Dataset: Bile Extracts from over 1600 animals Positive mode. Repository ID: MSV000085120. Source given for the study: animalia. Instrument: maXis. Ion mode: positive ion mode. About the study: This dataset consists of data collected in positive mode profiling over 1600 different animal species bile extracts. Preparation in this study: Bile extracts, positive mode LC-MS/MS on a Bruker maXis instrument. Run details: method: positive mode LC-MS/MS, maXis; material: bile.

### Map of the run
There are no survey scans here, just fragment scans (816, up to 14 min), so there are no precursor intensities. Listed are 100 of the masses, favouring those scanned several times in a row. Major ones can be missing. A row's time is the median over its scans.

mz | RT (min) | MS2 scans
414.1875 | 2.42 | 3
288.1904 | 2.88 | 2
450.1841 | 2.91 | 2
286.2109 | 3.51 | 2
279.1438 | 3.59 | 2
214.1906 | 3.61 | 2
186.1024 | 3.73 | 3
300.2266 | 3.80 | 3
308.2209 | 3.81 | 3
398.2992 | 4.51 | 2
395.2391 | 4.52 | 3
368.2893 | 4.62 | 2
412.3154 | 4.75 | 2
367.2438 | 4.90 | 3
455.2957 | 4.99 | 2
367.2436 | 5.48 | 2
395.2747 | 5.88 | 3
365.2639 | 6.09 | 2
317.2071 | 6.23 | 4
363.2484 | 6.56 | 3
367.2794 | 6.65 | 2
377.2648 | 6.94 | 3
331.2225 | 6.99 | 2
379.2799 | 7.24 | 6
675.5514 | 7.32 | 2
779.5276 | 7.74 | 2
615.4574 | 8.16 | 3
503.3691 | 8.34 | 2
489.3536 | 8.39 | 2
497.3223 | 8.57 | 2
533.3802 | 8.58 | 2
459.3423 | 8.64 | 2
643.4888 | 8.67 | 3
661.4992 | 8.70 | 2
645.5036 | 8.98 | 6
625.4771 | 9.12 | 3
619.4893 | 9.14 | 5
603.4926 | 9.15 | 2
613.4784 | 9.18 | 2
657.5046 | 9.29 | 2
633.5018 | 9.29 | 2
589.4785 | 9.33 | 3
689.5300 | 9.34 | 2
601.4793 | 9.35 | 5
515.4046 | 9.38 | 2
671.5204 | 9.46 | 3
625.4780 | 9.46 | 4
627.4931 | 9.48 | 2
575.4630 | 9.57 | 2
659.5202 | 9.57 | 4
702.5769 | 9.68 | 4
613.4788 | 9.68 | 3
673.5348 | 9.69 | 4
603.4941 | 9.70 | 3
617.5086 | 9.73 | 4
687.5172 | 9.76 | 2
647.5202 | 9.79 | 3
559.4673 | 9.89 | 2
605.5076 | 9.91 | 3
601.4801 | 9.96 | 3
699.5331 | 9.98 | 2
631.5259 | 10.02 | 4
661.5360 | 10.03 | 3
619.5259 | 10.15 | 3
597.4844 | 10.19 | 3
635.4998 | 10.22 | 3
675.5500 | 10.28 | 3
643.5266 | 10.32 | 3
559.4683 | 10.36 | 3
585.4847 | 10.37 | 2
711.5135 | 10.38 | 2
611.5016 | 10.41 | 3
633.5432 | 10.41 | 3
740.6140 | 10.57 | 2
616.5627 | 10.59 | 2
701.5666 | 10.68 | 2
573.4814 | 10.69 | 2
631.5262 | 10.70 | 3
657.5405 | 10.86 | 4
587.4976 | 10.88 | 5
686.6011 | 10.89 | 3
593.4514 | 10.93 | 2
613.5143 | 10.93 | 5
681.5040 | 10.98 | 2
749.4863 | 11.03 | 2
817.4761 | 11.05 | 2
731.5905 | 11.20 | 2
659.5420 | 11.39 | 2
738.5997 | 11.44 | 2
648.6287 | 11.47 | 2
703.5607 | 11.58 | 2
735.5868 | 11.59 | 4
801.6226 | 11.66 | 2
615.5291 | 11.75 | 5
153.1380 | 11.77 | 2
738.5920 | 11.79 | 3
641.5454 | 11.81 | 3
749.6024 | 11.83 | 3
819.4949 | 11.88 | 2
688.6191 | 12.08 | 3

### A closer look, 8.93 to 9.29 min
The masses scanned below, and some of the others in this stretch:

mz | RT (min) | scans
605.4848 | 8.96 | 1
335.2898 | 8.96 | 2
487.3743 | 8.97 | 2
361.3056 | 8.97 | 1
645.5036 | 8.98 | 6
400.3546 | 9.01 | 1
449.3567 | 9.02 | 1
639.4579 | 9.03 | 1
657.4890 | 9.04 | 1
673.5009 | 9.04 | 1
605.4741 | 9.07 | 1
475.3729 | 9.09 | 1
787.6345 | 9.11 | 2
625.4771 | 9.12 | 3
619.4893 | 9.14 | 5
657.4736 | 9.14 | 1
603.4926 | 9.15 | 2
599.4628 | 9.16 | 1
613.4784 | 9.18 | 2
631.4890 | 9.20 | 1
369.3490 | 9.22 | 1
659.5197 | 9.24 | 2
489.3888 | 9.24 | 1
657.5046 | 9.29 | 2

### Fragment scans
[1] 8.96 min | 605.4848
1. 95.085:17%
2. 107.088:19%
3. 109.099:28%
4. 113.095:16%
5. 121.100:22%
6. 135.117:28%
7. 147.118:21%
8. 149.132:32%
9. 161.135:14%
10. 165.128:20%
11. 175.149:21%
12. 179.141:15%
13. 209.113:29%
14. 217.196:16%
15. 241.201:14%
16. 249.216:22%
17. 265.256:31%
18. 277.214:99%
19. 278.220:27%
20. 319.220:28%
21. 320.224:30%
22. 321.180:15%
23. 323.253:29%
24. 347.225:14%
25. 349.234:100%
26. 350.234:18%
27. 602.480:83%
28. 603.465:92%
Low-mass fragments fit 135.117 C10H15+, 95.085 C7H11+.

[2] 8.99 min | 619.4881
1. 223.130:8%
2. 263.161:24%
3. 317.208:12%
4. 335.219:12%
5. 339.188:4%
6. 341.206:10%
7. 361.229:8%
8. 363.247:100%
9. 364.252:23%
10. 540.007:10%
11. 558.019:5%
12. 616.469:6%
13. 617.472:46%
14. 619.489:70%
Ion formula probably C38H67O6+. This scan alone may not settle the call.

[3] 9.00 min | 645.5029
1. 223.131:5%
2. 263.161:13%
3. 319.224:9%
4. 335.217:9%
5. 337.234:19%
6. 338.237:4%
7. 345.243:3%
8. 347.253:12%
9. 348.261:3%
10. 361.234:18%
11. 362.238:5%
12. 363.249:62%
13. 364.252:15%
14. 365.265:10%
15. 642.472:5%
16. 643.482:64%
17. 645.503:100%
Ion formula probably C38H70NaO6+. This scan alone may not settle the call.
Peaks: 263.161: C14H24NaO3+ | 335.217: C18H32NaO4+ | 347.253: C20H36NaO3+ | 361.234: C20H34NaO4+ | 645.503: precursor

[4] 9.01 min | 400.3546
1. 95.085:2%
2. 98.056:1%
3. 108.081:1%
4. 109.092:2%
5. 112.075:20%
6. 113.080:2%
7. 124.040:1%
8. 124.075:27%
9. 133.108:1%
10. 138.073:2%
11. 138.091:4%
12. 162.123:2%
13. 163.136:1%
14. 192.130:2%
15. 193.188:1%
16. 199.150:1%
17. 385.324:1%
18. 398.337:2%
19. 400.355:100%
Tentatively Olesoxime, CC(C)CCCC(C)C1CCC2C3CCC4=CC(=NO)CCC4(C)C3CCC12C (C27H45NO, [M+H]+). Class: Steroids and steroid derivatives.
Structure candidates for C27H45NO [M+H]+, most likely first: Olesoxime, CC(C)CCCC(C)C1CCC2C3CCC4=CC(=NO)CCC4(C)C3CCC12C, p=58% | CC(C)CCCC(C)C1CCC2C3CCC4CC(=NO)C=CC4(C)C3CCC12C, p=8% | CC(C)CCCC(C)C1CCC2CC1CCC1C2CCC2=CC(=NO)CCC21C, p=5% | not listed, p=29%
Peaks: 95.085: C7H11+ | 108.081: C7H10N+ | 112.075: C6H10NO+ | 124.075: C7H10NO+ | 138.091: C8H12NO+ | 400.355: precursor

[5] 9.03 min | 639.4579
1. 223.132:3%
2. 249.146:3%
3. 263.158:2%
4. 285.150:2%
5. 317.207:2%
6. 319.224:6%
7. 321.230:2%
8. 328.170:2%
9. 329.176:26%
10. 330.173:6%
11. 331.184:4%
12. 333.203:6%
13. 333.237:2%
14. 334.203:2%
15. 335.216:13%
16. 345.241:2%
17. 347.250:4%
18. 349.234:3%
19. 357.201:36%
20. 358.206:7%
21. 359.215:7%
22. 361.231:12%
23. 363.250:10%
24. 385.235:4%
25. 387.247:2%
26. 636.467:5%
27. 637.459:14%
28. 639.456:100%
Ion formula probably C38H64NaO6+. This ion alone may not settle the call.
Peaks: 285.150: C18H21O3+ | 317.207: C18H30NaO3+ | 329.176: C20H25O4+ | 331.184: C18H28NaO4+ | 333.237: C19H34NaO3+ | 335.216: C18H32NaO4+ | 357.201: C20H30NaO4+ | 361.231: C20H34NaO4+ | 387.247: C22H36NaO4+ | 639.456: precursor

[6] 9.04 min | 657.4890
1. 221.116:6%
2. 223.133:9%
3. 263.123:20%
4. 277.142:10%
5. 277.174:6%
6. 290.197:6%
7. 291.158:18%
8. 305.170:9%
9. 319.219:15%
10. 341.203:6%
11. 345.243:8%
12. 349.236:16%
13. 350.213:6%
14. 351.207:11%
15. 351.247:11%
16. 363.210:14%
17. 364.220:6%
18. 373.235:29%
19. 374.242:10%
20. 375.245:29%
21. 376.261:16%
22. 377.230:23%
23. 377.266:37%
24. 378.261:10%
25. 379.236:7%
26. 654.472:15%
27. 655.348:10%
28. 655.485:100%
Ion formula probably C39H70KO5+. This ion alone may not settle the call.

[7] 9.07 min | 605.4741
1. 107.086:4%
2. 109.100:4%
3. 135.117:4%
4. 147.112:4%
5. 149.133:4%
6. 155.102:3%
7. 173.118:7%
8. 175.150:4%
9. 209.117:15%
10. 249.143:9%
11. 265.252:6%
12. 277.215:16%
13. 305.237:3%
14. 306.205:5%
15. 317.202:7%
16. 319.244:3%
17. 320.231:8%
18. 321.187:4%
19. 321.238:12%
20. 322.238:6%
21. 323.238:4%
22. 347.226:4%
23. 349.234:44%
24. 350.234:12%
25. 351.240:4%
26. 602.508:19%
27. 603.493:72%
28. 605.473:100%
Ion formula probably C37H65O6+. This scan alone may not settle the call.

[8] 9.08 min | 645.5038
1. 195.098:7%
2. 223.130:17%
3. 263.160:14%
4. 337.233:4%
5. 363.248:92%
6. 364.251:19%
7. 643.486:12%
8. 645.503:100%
Ion formula probably C38H70NaO6+.
Peaks: 195.098: C9H16NaO3+ | 223.130: C11H20NaO3+ | 263.160: C14H24NaO3+ | 363.248: C20H36NaO4+ | 645.503: precursor

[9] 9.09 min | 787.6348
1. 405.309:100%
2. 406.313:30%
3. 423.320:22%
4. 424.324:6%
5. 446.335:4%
The ion is C54H84NaO2+. Class: Steroids and steroid derivatives.
Peaks: 405.309: C27H42NaO+ | 423.320: C27H44NaO2+

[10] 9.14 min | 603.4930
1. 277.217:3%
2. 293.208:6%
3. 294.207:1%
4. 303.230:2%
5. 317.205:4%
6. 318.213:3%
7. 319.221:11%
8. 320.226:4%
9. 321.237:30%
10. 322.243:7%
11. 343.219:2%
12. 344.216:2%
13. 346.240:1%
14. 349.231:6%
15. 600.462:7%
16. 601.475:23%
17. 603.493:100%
Ion C36H68NaO5+, likely [M+Na]+ of C36H68O5; structure open. This scan alone may not settle the call.
Structure candidates for C36H68O5 [M+Na]+, most likely first: 12-[(Z,12R)-12-hydroxyoctadec-9-enoyl]oxyoctadecanoic acid, CCCCCCC(O)CC=CCCCCCCCC(=O)OC(CCCCCC)CCCCCCCCCCC(=O)O, p=23% | [(Z,12R)-12-hydroxyoctadec-9-enoyl] 12-hydroxyoctadecanoate, CCCCCCC(O)CC=CCCCCCCCC(=O)OC(=O)CCCCCCCCCCC(O)CCCCCC, p=6% | not listed, p=71%
Peaks: 277.217: C18H29O2+ | 317.205: C18H30NaO3+ | 319.221: C18H32NaO3+ | 321.237: C18H34NaO3+ | 603.493: precursor

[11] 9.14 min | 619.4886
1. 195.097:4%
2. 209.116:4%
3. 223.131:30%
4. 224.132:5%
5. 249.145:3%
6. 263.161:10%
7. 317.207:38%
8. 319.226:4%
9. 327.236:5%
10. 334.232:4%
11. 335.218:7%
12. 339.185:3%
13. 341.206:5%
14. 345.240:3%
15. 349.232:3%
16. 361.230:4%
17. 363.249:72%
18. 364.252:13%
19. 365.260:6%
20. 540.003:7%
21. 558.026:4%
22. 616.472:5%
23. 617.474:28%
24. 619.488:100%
Ion formula probably C38H67O6+. This scan alone may not settle the call.

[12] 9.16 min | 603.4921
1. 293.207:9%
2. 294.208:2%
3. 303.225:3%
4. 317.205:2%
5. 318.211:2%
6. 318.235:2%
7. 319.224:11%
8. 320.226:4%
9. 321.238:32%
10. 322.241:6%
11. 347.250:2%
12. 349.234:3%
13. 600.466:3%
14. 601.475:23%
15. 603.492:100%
Ion C36H68NaO5+, likely [M+Na]+ of C36H68O5; structure open.
Structure candidates for C36H68O5 [M+Na]+, most likely first: 12-[(Z,12R)-12-hydroxyoctadec-9-enoyl]oxyoctadecanoic acid, CCCCCCC(O)CC=CCCCCCCCC(=O)OC(CCCCCC)CCCCCCCCCCC(=O)O, p=24% | [(Z,12R)-12-hydroxyoctadec-9-enoyl] 12-hydroxyoctadecanoate, CCCCCCC(O)CC=CCCCCCCCC(=O)OC(=O)CCCCCCCCCCC(O)CCCCCC, p=7% | not listed, p=69%
Peaks: 293.207: C16H30NaO3+ | 317.205: C18H30NaO3+ | 321.238: C18H34NaO3+ | 349.234: C19H34NaO4+ | 603.492: precursor

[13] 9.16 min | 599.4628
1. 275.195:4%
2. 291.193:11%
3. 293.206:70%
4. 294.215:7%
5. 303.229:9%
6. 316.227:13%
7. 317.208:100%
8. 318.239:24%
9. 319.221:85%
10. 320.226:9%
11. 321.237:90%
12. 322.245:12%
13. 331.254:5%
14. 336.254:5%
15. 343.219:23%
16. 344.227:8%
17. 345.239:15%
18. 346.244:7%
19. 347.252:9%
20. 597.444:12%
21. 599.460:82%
Ion formula probably C38H63O5+. This scan alone may not settle the call. Much of the strong signal is not assigned to this ion.

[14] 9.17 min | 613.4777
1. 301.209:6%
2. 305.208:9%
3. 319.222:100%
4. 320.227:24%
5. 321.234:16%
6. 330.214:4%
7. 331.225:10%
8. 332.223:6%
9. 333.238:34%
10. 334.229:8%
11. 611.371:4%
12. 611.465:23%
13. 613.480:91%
Ion formula probably C37H66NaO5+.
Peaks: 319.222: C18H32NaO3+ | 333.238: C19H34NaO3+ | 613.480: precursor

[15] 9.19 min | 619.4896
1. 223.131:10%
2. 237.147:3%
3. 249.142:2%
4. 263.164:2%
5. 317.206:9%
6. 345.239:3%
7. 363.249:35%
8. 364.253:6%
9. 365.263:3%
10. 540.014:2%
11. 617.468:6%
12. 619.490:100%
Ion formula probably C38H67O6+. This scan alone may not settle the call.

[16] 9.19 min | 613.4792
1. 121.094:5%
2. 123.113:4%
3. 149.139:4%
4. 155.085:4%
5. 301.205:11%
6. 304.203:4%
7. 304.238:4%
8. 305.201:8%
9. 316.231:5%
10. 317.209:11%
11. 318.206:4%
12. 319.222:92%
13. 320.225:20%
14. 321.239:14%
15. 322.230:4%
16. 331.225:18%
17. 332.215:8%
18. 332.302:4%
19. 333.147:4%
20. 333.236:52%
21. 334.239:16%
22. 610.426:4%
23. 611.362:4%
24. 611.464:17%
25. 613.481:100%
Ion formula probably C37H66NaO5+.
Peaks: 155.085: C12H11+ | 319.222: C18H32NaO3+ | 333.236: C19H34NaO3+ | 613.481: precursor

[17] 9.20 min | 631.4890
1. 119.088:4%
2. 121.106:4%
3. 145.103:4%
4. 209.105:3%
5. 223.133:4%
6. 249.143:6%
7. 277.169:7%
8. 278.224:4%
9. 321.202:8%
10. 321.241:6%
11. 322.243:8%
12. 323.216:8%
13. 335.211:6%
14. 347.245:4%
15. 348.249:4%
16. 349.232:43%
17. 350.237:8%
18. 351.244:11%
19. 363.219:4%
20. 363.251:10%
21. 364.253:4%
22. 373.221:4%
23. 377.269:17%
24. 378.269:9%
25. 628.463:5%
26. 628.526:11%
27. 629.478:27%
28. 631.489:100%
The ion is C37H68NaO6+. This scan alone may not settle the call.

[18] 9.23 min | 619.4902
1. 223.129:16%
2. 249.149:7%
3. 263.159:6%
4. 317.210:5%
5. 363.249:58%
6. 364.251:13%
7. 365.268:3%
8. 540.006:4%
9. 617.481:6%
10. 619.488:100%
Ion formula probably C38H67O6+. This scan alone may not settle the call.
Peaks: 249.149: C15H21O3+ | 317.210: C20H29O3+ | 363.249: C22H35O4+ | 365.268: C22H37O4+

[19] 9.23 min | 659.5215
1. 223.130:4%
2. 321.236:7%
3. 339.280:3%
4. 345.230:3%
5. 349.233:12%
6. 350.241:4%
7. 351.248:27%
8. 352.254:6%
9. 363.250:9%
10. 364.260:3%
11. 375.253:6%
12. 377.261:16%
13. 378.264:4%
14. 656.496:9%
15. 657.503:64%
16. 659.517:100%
The ion is C39H72NaO6+. This scan alone may not settle the call.

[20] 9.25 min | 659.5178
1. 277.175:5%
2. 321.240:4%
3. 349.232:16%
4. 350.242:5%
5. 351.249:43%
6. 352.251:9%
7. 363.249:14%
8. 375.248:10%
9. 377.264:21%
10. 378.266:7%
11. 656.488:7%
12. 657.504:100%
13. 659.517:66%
The ion is C39H72NaO6+. This scan alone may not settle the call.

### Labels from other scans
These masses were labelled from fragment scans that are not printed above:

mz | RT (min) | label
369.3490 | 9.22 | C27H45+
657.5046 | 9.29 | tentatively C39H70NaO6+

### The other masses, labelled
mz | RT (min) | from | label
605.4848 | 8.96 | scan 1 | unassigned
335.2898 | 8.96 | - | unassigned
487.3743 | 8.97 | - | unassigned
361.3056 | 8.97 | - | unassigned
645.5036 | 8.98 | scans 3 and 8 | tentatively C38H70NaO6+
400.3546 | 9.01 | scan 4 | tentatively Olesoxime, C27H45NO [M+H]+
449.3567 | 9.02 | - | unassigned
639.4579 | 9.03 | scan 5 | tentatively C38H64NaO6+
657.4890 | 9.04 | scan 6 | tentatively C39H70KO5+
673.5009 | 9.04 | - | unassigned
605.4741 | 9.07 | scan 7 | tentatively C37H65O6+
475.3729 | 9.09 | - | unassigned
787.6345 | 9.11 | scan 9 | C54H84NaO2+
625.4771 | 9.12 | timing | probably [M+2Na-H]+ of the molecule that gives 603.4926 (C36H68O5)
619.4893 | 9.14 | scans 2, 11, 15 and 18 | tentatively C38H67O6+
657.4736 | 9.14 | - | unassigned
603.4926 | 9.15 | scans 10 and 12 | probably C36H68O5 [M+Na]+
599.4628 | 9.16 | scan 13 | tentatively C38H63O5+ (the spectrum may be mixed)
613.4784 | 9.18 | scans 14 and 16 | tentatively C37H66NaO5+
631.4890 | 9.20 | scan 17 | probably C37H68NaO6+
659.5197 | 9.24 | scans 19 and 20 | probably C39H72NaO6+
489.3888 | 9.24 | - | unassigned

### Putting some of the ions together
- At 9.15 min, 2 masses probably come from one molecule, C36H68O5: 603.4926 [M+Na]+ and 625.4771 [M+2Na-H]+.